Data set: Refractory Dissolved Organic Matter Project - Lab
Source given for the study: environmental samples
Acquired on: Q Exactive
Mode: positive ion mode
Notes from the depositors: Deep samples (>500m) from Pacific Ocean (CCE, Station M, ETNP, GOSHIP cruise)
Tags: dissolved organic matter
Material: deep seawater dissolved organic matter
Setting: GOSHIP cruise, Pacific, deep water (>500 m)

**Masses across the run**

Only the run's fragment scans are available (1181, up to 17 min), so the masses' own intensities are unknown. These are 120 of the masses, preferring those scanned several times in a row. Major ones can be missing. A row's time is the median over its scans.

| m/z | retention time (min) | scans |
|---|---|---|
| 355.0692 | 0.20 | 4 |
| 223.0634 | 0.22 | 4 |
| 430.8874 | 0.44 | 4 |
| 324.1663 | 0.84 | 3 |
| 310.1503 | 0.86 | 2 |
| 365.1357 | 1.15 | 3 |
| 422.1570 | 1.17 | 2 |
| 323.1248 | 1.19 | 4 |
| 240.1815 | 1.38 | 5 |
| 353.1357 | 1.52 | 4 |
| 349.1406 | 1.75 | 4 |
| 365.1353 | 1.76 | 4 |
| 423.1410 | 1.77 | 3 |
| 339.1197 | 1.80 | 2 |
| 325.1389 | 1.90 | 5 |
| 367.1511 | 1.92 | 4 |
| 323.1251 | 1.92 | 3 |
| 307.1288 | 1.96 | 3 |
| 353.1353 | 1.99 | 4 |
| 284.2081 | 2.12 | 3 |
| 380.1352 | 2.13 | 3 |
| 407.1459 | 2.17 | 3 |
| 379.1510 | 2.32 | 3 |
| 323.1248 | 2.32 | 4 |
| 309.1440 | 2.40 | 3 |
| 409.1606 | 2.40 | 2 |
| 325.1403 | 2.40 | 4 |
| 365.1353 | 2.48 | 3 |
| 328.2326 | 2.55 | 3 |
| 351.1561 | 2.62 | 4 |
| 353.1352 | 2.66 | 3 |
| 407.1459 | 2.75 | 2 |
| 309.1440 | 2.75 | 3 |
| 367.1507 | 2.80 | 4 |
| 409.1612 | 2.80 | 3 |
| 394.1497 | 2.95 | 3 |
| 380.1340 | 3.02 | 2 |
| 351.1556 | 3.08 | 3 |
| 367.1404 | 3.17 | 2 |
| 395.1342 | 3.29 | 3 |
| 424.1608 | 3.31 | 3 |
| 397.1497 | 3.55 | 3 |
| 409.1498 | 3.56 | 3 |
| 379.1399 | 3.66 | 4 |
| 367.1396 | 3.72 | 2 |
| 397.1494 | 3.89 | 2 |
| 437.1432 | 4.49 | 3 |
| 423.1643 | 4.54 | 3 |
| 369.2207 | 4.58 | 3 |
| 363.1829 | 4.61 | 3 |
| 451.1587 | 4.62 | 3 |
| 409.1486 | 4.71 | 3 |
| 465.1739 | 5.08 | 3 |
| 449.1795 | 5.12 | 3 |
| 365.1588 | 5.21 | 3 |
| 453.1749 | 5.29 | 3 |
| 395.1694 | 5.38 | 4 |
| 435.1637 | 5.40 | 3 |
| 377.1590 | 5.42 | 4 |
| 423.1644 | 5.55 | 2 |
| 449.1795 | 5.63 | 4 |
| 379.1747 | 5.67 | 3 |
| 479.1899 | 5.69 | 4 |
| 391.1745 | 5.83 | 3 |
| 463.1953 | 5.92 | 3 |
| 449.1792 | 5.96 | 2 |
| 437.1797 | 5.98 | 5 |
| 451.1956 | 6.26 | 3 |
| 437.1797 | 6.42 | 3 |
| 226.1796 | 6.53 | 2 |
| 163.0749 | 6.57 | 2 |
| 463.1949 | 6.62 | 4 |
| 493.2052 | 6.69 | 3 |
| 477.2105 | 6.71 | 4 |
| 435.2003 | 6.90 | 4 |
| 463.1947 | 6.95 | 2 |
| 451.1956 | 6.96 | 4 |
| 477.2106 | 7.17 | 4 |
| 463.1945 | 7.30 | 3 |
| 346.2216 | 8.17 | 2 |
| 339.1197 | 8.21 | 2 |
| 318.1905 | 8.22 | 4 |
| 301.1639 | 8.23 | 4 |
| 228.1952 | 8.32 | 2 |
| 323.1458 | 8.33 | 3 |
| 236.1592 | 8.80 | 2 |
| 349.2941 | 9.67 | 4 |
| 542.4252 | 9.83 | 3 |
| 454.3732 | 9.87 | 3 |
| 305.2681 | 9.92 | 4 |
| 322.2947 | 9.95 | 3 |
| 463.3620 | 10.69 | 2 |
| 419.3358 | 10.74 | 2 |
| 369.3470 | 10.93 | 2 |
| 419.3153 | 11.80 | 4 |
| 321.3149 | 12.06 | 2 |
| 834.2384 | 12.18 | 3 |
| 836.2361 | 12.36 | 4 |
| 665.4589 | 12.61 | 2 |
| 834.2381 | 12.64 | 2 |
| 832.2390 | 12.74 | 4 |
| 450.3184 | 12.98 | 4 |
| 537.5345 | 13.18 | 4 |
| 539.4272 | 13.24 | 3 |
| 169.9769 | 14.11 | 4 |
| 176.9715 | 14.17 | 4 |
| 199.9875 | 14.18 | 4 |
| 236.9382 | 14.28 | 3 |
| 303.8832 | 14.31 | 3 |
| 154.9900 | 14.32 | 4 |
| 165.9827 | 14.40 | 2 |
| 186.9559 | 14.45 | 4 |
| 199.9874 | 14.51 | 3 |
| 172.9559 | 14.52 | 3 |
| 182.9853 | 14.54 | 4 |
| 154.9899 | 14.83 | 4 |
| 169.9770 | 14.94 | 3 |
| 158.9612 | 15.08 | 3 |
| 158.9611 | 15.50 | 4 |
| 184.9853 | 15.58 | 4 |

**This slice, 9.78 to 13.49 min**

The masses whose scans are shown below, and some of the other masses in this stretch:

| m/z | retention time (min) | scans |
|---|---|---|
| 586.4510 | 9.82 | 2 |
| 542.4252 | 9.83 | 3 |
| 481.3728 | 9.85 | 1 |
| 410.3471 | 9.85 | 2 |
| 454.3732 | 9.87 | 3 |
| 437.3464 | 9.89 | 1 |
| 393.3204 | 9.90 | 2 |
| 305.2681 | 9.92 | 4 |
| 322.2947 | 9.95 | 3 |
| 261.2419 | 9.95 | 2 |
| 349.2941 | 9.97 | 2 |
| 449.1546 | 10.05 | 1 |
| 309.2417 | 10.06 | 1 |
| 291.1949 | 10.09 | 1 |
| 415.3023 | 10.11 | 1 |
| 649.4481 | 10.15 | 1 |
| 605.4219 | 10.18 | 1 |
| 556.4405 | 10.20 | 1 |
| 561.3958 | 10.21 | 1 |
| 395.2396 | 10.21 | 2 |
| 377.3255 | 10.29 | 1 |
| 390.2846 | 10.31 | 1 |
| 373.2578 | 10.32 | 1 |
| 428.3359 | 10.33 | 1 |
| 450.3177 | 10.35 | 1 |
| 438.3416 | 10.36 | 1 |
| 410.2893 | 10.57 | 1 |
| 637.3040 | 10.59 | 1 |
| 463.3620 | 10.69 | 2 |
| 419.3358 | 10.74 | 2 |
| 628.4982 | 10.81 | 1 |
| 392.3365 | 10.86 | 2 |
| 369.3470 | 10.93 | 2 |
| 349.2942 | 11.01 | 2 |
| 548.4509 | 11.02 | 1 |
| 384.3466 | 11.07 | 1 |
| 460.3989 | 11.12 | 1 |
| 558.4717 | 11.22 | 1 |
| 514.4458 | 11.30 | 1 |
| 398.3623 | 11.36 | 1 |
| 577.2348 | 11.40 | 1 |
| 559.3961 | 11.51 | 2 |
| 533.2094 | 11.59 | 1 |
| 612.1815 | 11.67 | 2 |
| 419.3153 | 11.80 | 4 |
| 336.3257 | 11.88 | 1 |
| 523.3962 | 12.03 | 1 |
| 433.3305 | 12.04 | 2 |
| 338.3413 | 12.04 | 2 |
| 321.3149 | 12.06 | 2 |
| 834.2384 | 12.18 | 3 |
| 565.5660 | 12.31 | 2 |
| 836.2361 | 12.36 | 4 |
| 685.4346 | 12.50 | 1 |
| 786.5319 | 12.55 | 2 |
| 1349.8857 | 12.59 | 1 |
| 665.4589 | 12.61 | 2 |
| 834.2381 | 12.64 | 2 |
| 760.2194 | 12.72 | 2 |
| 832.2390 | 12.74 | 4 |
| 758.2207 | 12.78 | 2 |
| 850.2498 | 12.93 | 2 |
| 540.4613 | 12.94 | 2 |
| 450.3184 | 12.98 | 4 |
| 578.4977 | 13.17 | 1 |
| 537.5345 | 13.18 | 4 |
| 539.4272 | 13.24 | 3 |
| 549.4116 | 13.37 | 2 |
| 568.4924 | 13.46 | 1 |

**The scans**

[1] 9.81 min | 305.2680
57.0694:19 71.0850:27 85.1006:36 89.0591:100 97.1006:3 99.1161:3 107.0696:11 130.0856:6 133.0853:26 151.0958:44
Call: [M+H]+ of C17H36O4; probably 2-[2-(2-undecoxyethoxy)ethoxy]ethanol, CCCCCCCCCCCOCCOCCOCCO or a near isomer. Confidence 0.71. Class: Organooxygen compounds.
Peak assignments:
  57.0694 = C4H9+
  71.0850 = C5H11+
  85.1006 = C6H13+
  107.0696 = C4H11O3+ (C13H26O lost)
  151.0958 = C6H15O4+ (C11H22 lost)

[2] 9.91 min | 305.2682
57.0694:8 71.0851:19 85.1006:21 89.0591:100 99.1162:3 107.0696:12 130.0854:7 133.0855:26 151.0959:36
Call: [M+H]+ of C17H36O4; probably 2-[2-(2-undecoxyethoxy)ethoxy]ethanol, CCCCCCCCCCCOCCOCCOCCO or a near isomer. Confidence 0.70. Class: Organooxygen compounds.
Peak assignments:
  57.0694 = C4H9+
  71.0851 = C5H11+
  85.1006 = C6H13+
  107.0696 = C4H11O3+ (C13H26O lost)
  151.0959 = C6H15O4+ (C11H22 lost)

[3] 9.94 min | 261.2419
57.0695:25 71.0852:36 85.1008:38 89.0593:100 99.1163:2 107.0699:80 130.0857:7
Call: [M+H]+ of C15H32O3; probably 2-(2-undecoxyethoxy)ethanol, CCCCCCCCCCCOCCOCCO or a near isomer. Confidence 0.74. Class: Organooxygen compounds.
Peak assignments:
  57.0695 = C4H9+
  71.0852 = C5H11+ (C10H22O3 lost)
  85.1008 = C6H13+ (C9H20O3 lost)
  107.0699 = C4H11O3+ (C11H22 lost)

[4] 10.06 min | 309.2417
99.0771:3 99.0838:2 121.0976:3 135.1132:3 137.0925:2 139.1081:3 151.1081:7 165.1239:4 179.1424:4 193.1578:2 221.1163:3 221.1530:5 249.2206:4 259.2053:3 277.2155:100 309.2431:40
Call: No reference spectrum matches. Formula candidates: C19H33O3+ 0.90. Under C19H33O3+: assigned ions: 277.2155 C18H29O2+, 221.1530 C14H21O2+, 179.1424 C12H19O+. Losses from the precursor: CH4O to 277.2155.

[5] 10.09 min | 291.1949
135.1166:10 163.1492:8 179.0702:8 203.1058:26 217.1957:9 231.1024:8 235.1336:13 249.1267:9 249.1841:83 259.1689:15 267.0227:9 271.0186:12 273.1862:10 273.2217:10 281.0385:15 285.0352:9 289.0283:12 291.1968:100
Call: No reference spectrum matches. Formula candidates: C18H27O3+ 0.77. Under C18H27O3+: fragments: 259.1689 C17H23O2+, 249.1841 C16H25O2+, 203.1058 C13H15O2+, 179.0702 C10H11O3+, 135.1166 C10H15+. Losses from the precursor: CH4O to 259.1689, C2H2O to 249.1841.

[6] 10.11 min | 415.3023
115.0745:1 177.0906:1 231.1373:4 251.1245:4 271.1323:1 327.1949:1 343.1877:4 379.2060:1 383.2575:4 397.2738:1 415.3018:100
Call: Composition C21H44NaO6+; not identified further. This ion alone may not settle the call.

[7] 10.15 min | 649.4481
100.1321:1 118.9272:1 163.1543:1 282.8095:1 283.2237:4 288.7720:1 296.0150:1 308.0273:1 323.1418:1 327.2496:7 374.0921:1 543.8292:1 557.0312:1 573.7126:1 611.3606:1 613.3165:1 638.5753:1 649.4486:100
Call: Composition C32H66NaO11+; not identified further. This ion alone may not settle the call.

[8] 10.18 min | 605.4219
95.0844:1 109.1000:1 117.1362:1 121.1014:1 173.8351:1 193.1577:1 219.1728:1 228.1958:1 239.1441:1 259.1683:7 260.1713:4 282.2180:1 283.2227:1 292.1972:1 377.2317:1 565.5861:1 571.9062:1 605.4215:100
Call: Composition C30H62NaO10+; not identified further. This ion alone may not settle the call.

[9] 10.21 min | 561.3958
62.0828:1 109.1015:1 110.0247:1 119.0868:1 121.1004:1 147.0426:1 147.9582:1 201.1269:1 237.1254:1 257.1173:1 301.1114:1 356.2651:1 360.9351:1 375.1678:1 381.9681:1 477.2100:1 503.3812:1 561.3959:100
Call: Composition C28H58NaO9+; not identified further. This ion alone may not settle the call.

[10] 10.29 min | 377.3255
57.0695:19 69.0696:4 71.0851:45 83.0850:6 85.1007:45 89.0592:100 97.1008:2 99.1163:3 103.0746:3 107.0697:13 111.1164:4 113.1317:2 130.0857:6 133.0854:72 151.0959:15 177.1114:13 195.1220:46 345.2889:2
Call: Tentatively 2-[2-[2-(2-tridecoxyethoxy)ethoxy]ethoxy]ethanol, CCCCCCCCCCCCCOCCOCCOCCOCCO or a related isomer (C21H44O5, [M+H]+). Confidence 0.58. Class: Organooxygen compounds.
Peak assignments:
  57.0695 = C4H9+
  69.0696 = C5H9+
  71.0851 = C5H11+
  83.0850 = C6H11+
  85.1007 = C6H13+
  107.0697 = C4H11O3+
  151.0959 = C6H15O4+
  195.1220 = C8H19O5+ (C13H26 lost)

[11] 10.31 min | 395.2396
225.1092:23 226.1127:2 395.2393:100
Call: Composition C20H36NaO6+; not identified further. Confidence 0.98.
Peak assignments:
  225.1092 = C10H18NaO4+ (C10H18O2 lost)
  395.2393 = C20H36NaO6+ precursor

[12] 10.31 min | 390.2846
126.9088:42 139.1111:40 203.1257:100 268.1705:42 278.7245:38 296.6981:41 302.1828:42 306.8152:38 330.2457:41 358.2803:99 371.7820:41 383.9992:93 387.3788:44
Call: Composition C20H40NO6+; not identified further. This ion alone may not settle the call.

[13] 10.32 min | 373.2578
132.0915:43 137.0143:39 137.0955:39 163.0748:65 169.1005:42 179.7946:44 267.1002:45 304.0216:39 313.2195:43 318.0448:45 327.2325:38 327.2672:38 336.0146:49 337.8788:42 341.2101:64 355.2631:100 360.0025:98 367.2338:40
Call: Best ion formula, uncertain: C20H37O6+. This scan alone may not settle the call.

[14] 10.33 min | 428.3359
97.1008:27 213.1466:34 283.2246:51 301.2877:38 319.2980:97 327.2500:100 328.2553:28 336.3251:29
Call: Best ion formula, uncertain: C24H46NO5+. Confidence 0.51.
Peak assignments:
  97.1008 = C7H13+
  213.1466 = C12H21O3+
  283.2246 = C17H31O3+ (C7H15NO2 lost)
  301.2877 = C22H37+
  319.2980 = C22H39O+ (C2H7NO4 lost)
  336.3251 = C22H42NO+ (C2H4O4 lost)

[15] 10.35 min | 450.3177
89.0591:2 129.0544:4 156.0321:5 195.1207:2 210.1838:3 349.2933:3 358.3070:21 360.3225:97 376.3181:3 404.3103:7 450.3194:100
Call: Best ion formula, uncertain: C24H45NNaO5+. This ion alone may not settle the call. Confidence 0.87.
Peak assignments:
  129.0544 = C6H9O3+
  358.3070 = C22H41NNaO+ (C2H4O4 lost)
  360.3225 = C22H43NNaO+ (C2H2O4 lost)
  404.3103 = C23H43NNaO3+ (CH2O2 lost)
  450.3194 = C24H45NNaO5+ precursor

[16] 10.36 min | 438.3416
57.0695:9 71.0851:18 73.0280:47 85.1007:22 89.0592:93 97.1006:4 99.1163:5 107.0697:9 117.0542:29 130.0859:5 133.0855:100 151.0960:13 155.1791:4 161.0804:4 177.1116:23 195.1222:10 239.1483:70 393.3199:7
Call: Ion C22H48NO7+, likely [M+NH4]+ of C22H44O7; structure open. Confidence 0.83. Class: Carboxylic acids and derivatives.
Peak assignments:
  57.0695 = C4H9+
  71.0851 = C5H11+
  73.0280 = C3H5O2+
  85.1007 = C6H13+
  89.0592 = C4H9O2+
  97.1006 = C7H13+
  99.1163 = C7H15+
  107.0697 = C4H11O3+
  117.0542 = C5H9O3+
  133.0855 = C6H13O3+
  151.0960 = C6H15O4+
  177.1116 = C8H17O4+
  195.1222 = C8H19O5+
  239.1483 = C10H23O6+ (C12H25NO lost)
  393.3199 = C21H45O6+ (CH3NO lost)

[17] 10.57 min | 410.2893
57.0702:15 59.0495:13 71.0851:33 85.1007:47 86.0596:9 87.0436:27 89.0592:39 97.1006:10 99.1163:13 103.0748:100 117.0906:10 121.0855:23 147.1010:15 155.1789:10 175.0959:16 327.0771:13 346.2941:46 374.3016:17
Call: Best ion formula, uncertain: C23H40NO5+. Confidence 0.87.
Peak assignments:
  57.0702 = C4H9+
  59.0495 = C3H7O+
  71.0851 = C5H11+
  85.1007 = C6H13+
  86.0596 = C4H8NO+
  87.0436 = C4H7O2+
  97.1006 = C7H13+
  99.1163 = C7H15+
  103.0748 = C5H11O2+
  117.0906 = C6H13O2+
  121.0855 = C5H13O3+
  147.1010 = C7H15O3+
  155.1789 = C11H23+
  175.0959 = C8H15O4+

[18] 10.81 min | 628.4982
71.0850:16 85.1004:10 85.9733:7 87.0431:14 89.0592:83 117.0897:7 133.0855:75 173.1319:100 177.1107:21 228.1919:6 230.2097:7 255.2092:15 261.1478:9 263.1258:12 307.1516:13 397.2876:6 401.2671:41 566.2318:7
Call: Ion C32H70NO10+, likely [M+NH4]+ of C32H66O10; structure open. Confidence 0.75. Class: Organooxygen compounds.
Peak assignments:
  71.0850 = C5H11+
  85.1004 = C6H13+
  87.0431 = C4H7O2+
  89.0592 = C4H9O2+
  117.0897 = C6H13O2+
  133.0855 = C6H13O3+
  173.1319 = C13H17+
  177.1107 = C8H17O4+
  230.2097 = C13H28NO2+
  255.2092 = C19H27+
  261.1478 = C16H21O3+
  263.1258 = C15H19O4+
Candidates for C32H66O10 [M+NH4]+, with the chance of each:
  CCCCCCCCCCCCCCOCCOCCOCCOCCOCCOCCOCCOCCOCCO, p=0.38
  none of these, p=0.62

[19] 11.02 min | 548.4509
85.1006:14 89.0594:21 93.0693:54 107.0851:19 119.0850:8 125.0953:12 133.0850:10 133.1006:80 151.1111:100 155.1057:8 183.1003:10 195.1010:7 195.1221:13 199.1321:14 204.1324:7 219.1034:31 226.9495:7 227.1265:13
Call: Best ion formula, uncertain: C30H62NO7+. This ion alone may not settle the call. Confidence 0.90.
Peak assignments:
  85.1006 = C6H13+
  93.0693 = C7H9+
  107.0851 = C8H11+
  119.0850 = C9H11+
  125.0953 = C8H13O+
  133.1006 = C10H13+
  151.1111 = C10H15O+
  155.1057 = C9H15O2+
  183.1003 = C10H15O3+
  195.1010 = C11H15O3+
  195.1221 = C8H19O5+
  199.1321 = C11H19O3+
  227.1265 = C12H19O4+

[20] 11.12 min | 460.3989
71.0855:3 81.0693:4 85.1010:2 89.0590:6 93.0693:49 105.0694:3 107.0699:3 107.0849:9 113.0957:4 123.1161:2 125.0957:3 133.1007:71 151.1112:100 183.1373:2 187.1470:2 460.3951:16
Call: Ion C26H54NO5+, likely [M+NH4]+ of C26H50O5; structure open. Confidence 0.86.
Peak assignments:
  81.0693 = C6H9+
  93.0693 = C7H9+
  107.0849 = C8H11+
  133.1007 = C10H13+
  151.1112 = C10H15O+
  460.3951 = C26H54NO5+ precursor

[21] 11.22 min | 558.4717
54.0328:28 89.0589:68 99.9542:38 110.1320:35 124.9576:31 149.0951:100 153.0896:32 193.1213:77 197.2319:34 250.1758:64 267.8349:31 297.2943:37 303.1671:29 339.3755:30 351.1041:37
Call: Best ion formula, uncertain: C32H64NO6+. Confidence 0.64.
Peak assignments:
  54.0328 = C3H4N+
  149.0951 = C10H13O+
  153.0896 = C9H13O2+
  193.1213 = C12H17O2+

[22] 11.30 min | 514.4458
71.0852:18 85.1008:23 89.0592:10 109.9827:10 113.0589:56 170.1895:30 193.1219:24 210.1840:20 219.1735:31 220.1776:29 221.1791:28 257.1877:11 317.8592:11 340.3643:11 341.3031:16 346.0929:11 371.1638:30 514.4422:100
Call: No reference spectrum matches. No formula scored well. Fragments with one fitting formula: 170.1895 C11H24N+, 89.0592 C4H9O2+, 85.1008 C6H13+, 71.0852 C5H11+. Possible markers: 89.0592 (polyethylene glycol unit).

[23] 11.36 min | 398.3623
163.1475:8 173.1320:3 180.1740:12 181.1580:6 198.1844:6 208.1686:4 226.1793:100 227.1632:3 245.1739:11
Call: Tentatively 6-(octadecanoylamino)hexanoic acid, CCCCCCCCCCCCCCCCCC(=O)NCCCCCC(=O)O or a related isomer (C24H47NO3, [M+H]+). Confidence 0.52. Class: Fatty Acyls.
Peak assignments:
  163.1475 = C12H19+
  180.1740 = C12H22N+
  181.1580 = C12H21O+
  198.1844 = C12H24NO+
  226.1793 = C13H24NO2+ (C11H24O lost)

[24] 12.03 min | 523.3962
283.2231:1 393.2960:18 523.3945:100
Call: Composition C29H56NaO6+; not identified further. This scan alone may not settle the call. Confidence 0.91.
Peak assignments:
  283.2231 = C15H32NaO3+
  393.2960 = C22H42NaO4+ (C7H14O2 lost)
  523.3945 = C29H56NaO6+ precursor

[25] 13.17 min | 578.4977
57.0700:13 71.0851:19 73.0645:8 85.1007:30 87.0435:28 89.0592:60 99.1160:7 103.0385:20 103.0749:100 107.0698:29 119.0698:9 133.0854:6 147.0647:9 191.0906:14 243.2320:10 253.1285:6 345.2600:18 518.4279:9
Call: Best ion formula, uncertain: C32H68NO7+. Confidence 0.60.
Peak assignments:
  57.0700 = C4H9+
  71.0851 = C5H11+
  73.0645 = C4H9O+
  85.1007 = C6H13+
  87.0435 = C4H7O2+
  99.1160 = C7H15+
  103.0385 = C4H7O3+
  103.0749 = C5H11O2+
  107.0698 = C4H11O3+
  119.0698 = C5H11O3+
  147.0647 = C6H11O4+
  191.0906 = C8H15O5+

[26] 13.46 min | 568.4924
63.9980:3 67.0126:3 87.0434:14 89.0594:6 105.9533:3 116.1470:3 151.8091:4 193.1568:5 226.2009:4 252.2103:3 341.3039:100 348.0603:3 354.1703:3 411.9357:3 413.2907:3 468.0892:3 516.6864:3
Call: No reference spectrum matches. Formula candidates: C34H66NO5+ 0.48. Fragments with one fitting formula: 89.0594 C4H9O2+, 87.0434 C4H7O2+.

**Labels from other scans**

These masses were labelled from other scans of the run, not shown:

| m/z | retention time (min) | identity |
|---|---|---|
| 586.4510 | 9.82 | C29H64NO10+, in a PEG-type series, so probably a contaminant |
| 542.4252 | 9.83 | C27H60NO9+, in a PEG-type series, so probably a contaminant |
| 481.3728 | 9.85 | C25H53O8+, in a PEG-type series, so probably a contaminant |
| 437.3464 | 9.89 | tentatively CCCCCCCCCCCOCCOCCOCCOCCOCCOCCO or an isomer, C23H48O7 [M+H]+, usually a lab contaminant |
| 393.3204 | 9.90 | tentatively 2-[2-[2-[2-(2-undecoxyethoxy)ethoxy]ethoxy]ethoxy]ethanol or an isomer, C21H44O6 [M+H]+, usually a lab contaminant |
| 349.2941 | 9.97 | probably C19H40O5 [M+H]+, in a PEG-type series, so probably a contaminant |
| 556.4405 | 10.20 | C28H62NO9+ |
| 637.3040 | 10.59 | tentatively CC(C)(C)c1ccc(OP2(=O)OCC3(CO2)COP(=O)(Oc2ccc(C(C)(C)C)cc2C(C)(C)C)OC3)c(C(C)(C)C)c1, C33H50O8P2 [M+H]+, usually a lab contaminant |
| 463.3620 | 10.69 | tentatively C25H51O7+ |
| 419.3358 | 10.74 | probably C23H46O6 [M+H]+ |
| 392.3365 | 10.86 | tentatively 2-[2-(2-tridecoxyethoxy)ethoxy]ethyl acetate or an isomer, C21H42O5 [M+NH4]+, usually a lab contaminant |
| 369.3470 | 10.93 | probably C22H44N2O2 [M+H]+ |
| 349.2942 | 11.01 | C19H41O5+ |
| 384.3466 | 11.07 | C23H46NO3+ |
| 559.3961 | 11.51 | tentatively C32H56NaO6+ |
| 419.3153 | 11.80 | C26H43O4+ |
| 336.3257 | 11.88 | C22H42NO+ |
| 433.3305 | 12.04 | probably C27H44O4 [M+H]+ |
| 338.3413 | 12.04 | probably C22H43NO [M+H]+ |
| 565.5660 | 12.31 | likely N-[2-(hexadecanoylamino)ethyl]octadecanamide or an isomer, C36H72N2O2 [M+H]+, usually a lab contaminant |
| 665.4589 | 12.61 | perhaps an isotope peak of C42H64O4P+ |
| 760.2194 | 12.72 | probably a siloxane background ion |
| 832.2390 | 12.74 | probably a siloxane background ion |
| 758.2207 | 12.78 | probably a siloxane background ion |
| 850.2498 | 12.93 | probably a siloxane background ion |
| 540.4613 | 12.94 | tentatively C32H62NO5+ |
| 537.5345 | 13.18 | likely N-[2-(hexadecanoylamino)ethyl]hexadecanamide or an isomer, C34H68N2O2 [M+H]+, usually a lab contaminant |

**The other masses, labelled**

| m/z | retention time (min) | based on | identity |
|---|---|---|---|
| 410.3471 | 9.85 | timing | probably [M+NH4]+ of the molecule that gives 393.3204 (C21H44O6), usually a lab contaminant |
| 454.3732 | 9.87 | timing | probably [M+NH4]+ of the molecule that gives 437.3464 (tentatively CCCCCCCCCCCOCCOCCOCCOCCOCCOCCO or an isomer), usually a lab contaminant |
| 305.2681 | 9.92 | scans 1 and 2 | likely 2-[2-(2-undecoxyethoxy)ethoxy]ethanol or an isomer, C17H36O4 [M+H]+, usually a lab contaminant |
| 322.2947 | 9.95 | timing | probably [M+NH4]+ of the molecule that gives 305.2681 (likely 2-[2-(2-undecoxyethoxy)ethoxy]ethanol or an isomer), usually a lab contaminant |
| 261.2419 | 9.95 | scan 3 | likely 2-(2-undecoxyethoxy)ethanol or an isomer, C15H32O3 [M+H]+, usually a lab contaminant |
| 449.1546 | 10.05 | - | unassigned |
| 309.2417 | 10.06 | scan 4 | unassigned |
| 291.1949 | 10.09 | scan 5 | unassigned |
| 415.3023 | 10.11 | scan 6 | probably C21H44NaO6+ |
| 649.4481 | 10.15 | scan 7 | probably C32H66NaO11+ |
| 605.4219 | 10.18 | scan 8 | probably C30H62NaO10+ |
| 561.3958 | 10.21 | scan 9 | probably C28H58NaO9+ |
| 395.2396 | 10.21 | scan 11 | C20H36NaO6+ |
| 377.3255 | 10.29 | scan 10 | tentatively 2-[2-[2-(2-tridecoxyethoxy)ethoxy]ethoxy]ethanol or an isomer, C21H44O5 [M+H]+, usually a lab contaminant |
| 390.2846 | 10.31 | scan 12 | probably C20H40NO6+ |
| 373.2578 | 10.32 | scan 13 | tentatively C20H37O6+ |
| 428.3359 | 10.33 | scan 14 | tentatively C24H46NO5+ |
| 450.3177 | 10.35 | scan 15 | tentatively C24H45NNaO5+ |
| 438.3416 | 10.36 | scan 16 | probably C22H44O7 [M+NH4]+ |
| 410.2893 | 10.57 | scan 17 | tentatively C23H40NO5+ |
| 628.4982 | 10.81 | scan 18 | probably C32H66O10 [M+NH4]+ |
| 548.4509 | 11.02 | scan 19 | tentatively C30H62NO7+ |
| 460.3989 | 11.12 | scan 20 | probably C26H50O5 [M+NH4]+ |
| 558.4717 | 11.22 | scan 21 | tentatively C32H64NO6+ |
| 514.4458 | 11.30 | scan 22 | unassigned |
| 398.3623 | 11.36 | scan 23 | tentatively 6-(octadecanoylamino)hexanoic acid or an isomer, C24H47NO3 [M+H]+, usually a lab contaminant |
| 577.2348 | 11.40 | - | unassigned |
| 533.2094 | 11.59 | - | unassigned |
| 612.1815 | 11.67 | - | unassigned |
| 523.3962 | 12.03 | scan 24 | probably C29H56NaO6+ |
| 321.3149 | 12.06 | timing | probably [M+H-NH3]+ of the molecule that gives 338.3413 (C22H43NO) |
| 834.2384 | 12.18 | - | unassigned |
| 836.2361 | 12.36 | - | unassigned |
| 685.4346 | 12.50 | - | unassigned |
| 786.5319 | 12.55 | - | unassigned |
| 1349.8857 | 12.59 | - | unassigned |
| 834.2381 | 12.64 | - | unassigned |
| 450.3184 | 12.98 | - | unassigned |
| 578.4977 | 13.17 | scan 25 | tentatively C32H68NO7+ |
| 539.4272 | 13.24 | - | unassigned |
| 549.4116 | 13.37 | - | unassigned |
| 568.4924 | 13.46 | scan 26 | unassigned |

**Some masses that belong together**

- At 9.89 min, 2 masses probably come from one molecule, tentatively CCCCCCCCCCCOCCOCCOCCOCCOCCOCCO or an isomer (C23H48O7), usually a lab contaminant: 437.3464 [M+H]+ and 454.3732 [M+NH4]+.
- At 9.90 min, 2 masses probably come from one molecule, tentatively 2-[2-[2-[2-(2-undecoxyethoxy)ethoxy]ethoxy]ethoxy]ethanol or an isomer (C21H44O6), usually a lab contaminant: 393.3204 [M+H]+ and 410.3471 [M+NH4]+.
- At 9.92 min, 2 masses probably come from one molecule, likely 2-[2-(2-undecoxyethoxy)ethoxy]ethanol or an isomer (C17H36O4), usually a lab contaminant: 305.2681 [M+H]+ and 322.2947 [M+NH4]+.
- At 12.04 min, 2 masses probably come from one molecule, C22H43NO: 338.3413 [M+H]+ and 321.3149 [M+H-NH3]+.